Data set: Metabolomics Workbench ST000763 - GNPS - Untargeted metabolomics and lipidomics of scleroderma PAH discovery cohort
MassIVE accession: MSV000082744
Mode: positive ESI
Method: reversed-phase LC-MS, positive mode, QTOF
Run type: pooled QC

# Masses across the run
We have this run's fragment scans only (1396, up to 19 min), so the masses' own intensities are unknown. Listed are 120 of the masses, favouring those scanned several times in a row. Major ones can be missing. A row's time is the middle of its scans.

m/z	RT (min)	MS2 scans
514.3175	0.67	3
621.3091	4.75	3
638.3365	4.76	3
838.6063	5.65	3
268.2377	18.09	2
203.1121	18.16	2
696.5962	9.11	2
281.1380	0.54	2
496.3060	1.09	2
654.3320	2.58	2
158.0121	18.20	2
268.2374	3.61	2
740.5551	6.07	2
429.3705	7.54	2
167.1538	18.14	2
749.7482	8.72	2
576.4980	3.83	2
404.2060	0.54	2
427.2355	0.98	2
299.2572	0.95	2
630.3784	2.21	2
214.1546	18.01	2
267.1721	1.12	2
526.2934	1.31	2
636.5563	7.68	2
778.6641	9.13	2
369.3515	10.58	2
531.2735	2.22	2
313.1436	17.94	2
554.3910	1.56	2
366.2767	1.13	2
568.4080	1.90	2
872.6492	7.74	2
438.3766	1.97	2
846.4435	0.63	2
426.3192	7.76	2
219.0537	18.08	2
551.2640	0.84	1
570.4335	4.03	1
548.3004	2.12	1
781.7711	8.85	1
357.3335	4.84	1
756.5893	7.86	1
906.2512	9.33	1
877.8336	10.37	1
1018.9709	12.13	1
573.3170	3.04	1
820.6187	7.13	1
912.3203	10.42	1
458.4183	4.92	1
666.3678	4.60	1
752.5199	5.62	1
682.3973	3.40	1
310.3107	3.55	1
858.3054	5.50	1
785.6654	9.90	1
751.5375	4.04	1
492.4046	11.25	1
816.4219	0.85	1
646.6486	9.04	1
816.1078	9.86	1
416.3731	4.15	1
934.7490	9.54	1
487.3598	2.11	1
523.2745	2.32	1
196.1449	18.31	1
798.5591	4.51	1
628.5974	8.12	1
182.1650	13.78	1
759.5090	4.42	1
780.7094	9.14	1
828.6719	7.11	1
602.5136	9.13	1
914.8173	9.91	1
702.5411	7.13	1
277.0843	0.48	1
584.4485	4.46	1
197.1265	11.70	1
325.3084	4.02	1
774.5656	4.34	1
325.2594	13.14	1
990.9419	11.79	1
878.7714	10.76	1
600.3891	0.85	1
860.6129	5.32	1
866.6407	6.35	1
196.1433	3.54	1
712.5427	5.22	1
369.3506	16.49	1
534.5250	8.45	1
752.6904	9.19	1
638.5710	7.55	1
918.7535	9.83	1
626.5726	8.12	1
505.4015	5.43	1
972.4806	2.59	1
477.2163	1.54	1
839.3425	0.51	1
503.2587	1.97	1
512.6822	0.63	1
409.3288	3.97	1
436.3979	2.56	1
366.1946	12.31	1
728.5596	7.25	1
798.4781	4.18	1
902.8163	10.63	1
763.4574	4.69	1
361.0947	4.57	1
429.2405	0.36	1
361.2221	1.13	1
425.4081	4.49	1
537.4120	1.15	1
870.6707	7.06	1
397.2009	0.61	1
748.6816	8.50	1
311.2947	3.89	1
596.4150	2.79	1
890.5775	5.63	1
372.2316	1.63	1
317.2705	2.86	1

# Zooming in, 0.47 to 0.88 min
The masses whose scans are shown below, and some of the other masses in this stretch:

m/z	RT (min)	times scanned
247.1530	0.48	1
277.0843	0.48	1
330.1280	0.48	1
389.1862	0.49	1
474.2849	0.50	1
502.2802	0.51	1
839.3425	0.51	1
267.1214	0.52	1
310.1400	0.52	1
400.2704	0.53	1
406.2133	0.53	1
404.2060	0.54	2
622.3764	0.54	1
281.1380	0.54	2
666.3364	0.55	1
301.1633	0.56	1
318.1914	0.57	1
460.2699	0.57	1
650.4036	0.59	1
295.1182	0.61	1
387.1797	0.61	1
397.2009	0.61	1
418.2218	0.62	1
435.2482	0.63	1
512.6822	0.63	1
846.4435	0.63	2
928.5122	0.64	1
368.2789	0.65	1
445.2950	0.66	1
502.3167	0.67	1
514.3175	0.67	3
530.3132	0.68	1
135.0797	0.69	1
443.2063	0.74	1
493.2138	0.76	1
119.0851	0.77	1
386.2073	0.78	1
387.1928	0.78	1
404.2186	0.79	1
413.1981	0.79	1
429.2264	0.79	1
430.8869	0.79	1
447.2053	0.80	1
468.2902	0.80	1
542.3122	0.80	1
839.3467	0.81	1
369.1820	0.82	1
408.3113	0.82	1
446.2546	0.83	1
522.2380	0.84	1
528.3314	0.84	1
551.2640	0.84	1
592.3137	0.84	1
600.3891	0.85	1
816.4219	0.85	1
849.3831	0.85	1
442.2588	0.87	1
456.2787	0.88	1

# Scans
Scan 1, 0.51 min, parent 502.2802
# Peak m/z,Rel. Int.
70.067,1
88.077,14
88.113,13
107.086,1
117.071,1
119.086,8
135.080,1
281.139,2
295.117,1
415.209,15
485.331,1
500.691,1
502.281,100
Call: Low-mass fragments fit 119.086 C9H11+, 88.113 C5H14N+.

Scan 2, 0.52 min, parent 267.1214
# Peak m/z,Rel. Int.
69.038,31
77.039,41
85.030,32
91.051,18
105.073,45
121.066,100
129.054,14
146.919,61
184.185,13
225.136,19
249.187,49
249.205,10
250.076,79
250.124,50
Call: Best ion formula, uncertain: C14H19O5+. This scan alone may not settle the call.

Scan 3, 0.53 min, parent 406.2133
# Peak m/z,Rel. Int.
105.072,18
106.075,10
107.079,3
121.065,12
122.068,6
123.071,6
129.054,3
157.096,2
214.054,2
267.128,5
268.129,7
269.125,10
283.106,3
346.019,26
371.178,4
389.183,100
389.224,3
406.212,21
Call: Best ion formula, uncertain: C22H30NO6+. What was isolated is the M+2 isotope of that ion. Confidence 0.75.

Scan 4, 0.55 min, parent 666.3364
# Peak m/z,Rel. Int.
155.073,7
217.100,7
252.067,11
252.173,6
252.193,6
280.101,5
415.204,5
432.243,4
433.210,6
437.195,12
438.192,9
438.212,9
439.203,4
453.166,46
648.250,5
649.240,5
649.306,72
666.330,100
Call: Best ion formula, uncertain: C30H52NO15+. This scan alone may not settle the call. Confidence 0.57.
Peak formulas, by exact mass:
  666.330 C30H52NO15+ (precursor)
  649.306 C30H49O15+
  433.210 C20H33O10+
  432.243 C17H38NO11+
  252.067 C15H10NO3+
  217.100 C17H13+
Structure candidates for C30H48O15 [M+NH4]+, most likely first:
  O=C1CCCCC(=O)OCCOCCOC(=O)CCCCC(=O)OCCOCCOC(=O)CCCCC(=O)OCCOCCO1 (in silico), p=11%
  none of these, p=89%

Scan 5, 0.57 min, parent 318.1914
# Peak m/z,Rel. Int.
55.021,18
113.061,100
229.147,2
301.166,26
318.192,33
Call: Ranked ion formulas (unconfirmed): C15H28NO6+, score 0.87. Under C15H28NO6+: fragment formulas: 301.166 C15H25O6+, 113.061 C6H9O2+. Losses from the precursor: NH3 to 301.166.

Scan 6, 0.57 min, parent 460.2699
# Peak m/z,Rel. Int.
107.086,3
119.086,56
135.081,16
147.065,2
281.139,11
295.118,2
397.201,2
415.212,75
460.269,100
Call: Best ion formula, uncertain: C26H38NO6+. Confidence 0.59.
Peak formulas, by exact mass:
  460.269 C26H38NO6+ (precursor)
  415.212 C24H31O6+
  281.139 C15H21O5+
  135.081 C9H11O+
  119.086 C9H11+

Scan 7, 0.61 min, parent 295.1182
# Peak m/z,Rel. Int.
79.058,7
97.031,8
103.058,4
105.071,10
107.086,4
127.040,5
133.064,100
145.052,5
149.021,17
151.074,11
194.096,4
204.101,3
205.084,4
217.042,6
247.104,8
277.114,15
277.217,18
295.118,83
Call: C15H19O6+; most likely C15H18O6 as [M+H]+. No structure assigned. This scan alone may not settle the call. Confidence 0.70.
Peak formulas, by exact mass:
  295.118 C15H19O6+ (precursor)
  133.064 C9H9O+
  127.040 C6H7O3+
  107.086 C8H11+
  105.071 C8H9+

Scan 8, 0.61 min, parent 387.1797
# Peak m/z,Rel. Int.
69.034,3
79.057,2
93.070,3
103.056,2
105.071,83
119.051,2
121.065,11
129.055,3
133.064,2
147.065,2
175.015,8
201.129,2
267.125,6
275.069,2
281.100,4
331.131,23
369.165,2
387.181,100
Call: Tentatively Cc1ccc(C2OC3COC(c4ccc(C)cc4)OC3C(C(O)CO)O2)cc1 (C22H26O6, [M+H]+). Confidence 0.51.
Peak formulas, by exact mass:
  387.181 C22H27O6+ (precursor)
  267.125 C14H19O5+
  121.065 C8H9O+
  105.071 C8H9+
Structure candidates for C22H26O6 [M+H]+, most likely first:
  Cc1ccc(C2OC3COC(c4ccc(C)cc4)OC3C(C(O)CO)O2)cc1, p=51%
  Cc1ccc(C2OCC(C(O)C(O)C3COC(c4ccc(C)cc4)O3)O2)cc1, p=5%
  none of these, p=44%

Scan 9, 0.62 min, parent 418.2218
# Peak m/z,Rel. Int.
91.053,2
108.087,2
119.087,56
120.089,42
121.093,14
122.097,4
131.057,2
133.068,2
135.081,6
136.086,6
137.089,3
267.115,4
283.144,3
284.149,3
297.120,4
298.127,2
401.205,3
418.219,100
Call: Low-mass fragments fit 135.081 C9H11O+, 119.087 C9H11+.

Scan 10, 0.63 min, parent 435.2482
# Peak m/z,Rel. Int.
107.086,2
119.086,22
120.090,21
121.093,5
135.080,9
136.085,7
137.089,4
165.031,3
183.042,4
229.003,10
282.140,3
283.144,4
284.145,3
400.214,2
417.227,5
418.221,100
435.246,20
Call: Low-mass fragments fit 119.086 C9H11+.

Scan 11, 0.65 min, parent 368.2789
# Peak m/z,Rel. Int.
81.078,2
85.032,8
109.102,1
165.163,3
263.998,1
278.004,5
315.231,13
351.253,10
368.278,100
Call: Ion formula C21H38NO4+; adduct and structure open. Confidence 0.99.
Peak formulas, by exact mass:
  368.278 C21H38NO4+ (precursor)
  351.253 C21H35O4+
  315.231 C21H31O2+
  109.102 C8H13+

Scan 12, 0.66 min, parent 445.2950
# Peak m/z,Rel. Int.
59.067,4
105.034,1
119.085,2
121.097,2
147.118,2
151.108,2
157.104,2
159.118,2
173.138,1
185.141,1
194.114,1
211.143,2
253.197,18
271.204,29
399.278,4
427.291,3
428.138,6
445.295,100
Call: C27H41O5+; most likely C27H40O5 as [M+H]+. No structure assigned. Confidence 0.89. Class: Steroids and steroid derivatives. This scan alone may not settle the call.
Peak formulas, by exact mass:
  445.295 C27H41O5+ (precursor)
  271.204 C19H27O+
  253.197 C19H25+
  159.118 C12H15+
  147.118 C11H15+
  119.085 C9H11+

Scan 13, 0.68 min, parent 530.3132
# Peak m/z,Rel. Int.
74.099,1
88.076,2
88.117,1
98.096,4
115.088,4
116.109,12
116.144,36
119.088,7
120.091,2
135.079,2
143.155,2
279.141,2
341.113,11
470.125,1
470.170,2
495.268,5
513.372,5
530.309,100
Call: Low-mass fragments fit 143.155 C8H19N2+, 116.144 C7H18N+, 98.096 C6H12N+.

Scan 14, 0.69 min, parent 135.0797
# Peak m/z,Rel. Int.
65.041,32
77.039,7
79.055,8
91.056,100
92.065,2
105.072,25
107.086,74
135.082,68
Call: Best ion formula, uncertain: C9H11O+. This scan alone may not settle the call.

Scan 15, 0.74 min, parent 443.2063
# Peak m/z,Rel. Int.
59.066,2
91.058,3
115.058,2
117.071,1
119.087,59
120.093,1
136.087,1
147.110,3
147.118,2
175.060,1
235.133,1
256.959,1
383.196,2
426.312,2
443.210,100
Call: Best ion formula, uncertain: C25H31O7+. Another ion of the same compound would help confirm this. Confidence 0.82.
Peak formulas, by exact mass:
  443.210 C25H31O7+ (precursor)
  119.087 C9H11+

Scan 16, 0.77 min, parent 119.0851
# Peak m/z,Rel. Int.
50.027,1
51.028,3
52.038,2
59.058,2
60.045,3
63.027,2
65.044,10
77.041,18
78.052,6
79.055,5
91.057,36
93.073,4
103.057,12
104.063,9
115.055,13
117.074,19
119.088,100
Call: Low-mass fragments fit 79.055 C6H7+.

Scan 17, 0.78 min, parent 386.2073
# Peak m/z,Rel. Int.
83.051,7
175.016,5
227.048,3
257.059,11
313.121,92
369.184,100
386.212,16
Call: Best ion formula, uncertain: C19H33NO5P+. Confidence 0.57.
Peak formulas, by exact mass:
  386.212 C19H33NO5P+ (precursor)
  369.184 C19H30O5P+
  313.121 C15H22O5P+
  257.059 C11H14O5P+
  175.016 C6H8O4P+

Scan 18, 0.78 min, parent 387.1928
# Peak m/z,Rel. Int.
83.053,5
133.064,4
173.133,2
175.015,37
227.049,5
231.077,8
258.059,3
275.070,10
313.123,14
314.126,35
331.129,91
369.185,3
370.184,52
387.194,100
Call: Best ion formula, uncertain: C21H27N2O5+. This scan alone may not settle the call. Confidence 0.60.
Peak formulas, by exact mass:
  387.194 C21H27N2O5+ (precursor)
  331.129 C17H19N2O5+
  314.126 C17H18N2O4+•
  231.077 C12H11N2O3+

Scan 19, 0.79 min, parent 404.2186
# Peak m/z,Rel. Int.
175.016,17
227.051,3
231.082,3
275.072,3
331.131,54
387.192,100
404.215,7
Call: Reads as metal adduct ion. Confidence 0.57.

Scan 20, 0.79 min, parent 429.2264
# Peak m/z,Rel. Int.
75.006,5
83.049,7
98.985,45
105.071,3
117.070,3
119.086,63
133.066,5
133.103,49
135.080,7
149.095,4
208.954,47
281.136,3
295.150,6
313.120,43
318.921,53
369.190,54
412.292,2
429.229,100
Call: Best ion formula, uncertain: C25H33O6+. This scan alone may not settle the call.

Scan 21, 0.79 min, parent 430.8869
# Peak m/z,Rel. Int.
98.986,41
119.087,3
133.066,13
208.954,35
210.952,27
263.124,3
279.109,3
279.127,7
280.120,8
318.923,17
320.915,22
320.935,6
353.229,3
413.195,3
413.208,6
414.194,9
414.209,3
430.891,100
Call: Reads as inorganic or metal-containing ion. Confidence 0.80.

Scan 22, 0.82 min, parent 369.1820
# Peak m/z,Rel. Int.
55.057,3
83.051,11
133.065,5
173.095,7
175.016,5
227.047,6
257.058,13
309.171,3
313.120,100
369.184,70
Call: Best ion formula, uncertain: C21H25N2O4+. Confidence 0.73.
Peak formulas, by exact mass:
  369.184 C21H25N2O4+ (precursor)
  313.120 C17H17N2O4+
  257.058 C13H9N2O4+
  227.047 C12H7N2O3+
  173.095 C12H13O+
  133.065 C9H9O+

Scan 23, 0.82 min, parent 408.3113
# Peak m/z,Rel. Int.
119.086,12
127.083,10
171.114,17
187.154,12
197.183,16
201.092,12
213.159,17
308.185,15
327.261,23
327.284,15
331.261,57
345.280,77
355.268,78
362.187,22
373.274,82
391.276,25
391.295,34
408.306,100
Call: Ion formula C24H42NO4+; adduct and structure open.

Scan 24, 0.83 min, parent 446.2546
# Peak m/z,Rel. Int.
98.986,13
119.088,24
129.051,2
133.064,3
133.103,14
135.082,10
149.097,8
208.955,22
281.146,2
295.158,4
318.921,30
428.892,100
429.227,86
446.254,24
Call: Best ion formula, uncertain: C25H36NO6+. Another ion of the same compound would help confirm this. Some main peaks are unassigned, so the spectrum may be mixed.

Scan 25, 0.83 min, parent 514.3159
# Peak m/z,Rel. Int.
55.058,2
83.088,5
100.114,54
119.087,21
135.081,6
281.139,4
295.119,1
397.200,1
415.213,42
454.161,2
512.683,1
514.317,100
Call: Low-mass fragments fit 135.081 C9H11O+, 119.087 C9H11+.

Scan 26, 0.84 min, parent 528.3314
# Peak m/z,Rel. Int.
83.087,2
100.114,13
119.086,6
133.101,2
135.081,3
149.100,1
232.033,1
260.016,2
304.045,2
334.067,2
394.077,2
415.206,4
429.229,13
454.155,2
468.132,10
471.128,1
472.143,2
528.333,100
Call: Low-mass fragments fit 133.101 C10H13+, 119.086 C9H11+, 83.087 C6H11+.

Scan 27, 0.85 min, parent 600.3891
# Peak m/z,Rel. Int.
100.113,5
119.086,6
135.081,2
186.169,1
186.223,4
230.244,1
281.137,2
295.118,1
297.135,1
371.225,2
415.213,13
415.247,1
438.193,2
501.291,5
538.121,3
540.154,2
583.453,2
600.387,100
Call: Ranked ion formulas (unconfirmed): C35H54NO7+, score 0.50. Under C35H54NO7+: fragment formulas: 415.247 C25H35O5+, 415.213 C24H31O6+, 371.225 C23H31O4+, 297.135 C15H21O6+, 295.118 C15H19O6+, 281.137 C15H21O5+, 186.223 C12H28N+, 135.081 C9H11O+, 119.086 C9H11+, 100.113 C6H14N+.

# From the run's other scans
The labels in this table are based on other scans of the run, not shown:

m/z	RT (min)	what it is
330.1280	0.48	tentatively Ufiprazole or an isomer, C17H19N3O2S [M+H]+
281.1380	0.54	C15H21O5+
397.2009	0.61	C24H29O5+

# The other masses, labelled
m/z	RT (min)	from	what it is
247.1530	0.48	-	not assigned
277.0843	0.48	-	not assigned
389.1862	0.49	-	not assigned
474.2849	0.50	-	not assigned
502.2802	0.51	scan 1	not assigned
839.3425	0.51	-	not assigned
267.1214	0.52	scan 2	tentatively C14H19O5+
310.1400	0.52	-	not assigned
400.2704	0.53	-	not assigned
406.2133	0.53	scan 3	perhaps an isotope peak of C22H30NO6+
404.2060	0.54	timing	probably [M+NH4]+ of the molecule that gives 387.1797 (C22H26O6)
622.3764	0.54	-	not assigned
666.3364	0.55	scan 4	tentatively C30H52NO15+
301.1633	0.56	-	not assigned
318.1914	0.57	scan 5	not assigned
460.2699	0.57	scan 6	tentatively C26H38NO6+
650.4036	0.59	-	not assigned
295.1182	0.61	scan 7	probably C15H18O6 [M+H]+
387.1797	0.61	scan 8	tentatively Cc1ccc(C2OC3COC(c4ccc(C)cc4)OC3C(C(O)CO)O2)cc1, C22H26O6 [M+H]+
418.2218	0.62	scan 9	not assigned
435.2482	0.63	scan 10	not assigned
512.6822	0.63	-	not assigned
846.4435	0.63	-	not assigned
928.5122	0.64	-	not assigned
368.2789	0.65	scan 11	C21H38NO4+
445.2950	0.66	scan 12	probably C27H40O5 [M+H]+
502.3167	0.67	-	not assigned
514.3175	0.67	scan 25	not assigned
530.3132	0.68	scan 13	not assigned
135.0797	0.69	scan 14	tentatively C9H11O+
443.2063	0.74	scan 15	tentatively C25H31O7+
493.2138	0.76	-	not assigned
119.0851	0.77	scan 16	not assigned
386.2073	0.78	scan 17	tentatively C19H33NO5P+
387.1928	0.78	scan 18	tentatively C21H27N2O5+
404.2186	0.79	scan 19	probably a metal adduct ion
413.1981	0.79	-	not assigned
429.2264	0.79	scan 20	tentatively C25H33O6+
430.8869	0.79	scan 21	probably an inorganic or metal-containing ion
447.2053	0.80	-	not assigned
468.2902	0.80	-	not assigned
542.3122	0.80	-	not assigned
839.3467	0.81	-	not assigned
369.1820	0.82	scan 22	tentatively C21H25N2O4+
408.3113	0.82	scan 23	probably C24H42NO4+
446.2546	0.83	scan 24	tentatively C25H36NO6+ (the spectrum may be mixed)
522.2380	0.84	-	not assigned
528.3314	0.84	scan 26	not assigned
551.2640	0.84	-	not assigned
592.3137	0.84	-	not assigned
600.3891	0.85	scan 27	not assigned
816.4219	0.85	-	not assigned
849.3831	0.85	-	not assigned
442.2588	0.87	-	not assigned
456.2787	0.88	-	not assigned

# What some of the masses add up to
- At 0.61 min, 2 masses probably come from one molecule, tentatively Cc1ccc(C2OC3COC(c4ccc(C)cc4)OC3C(C(O)CO)O2)cc1 (C22H26O6): 387.1797 [M+H]+ and 404.2060 [M+NH4]+.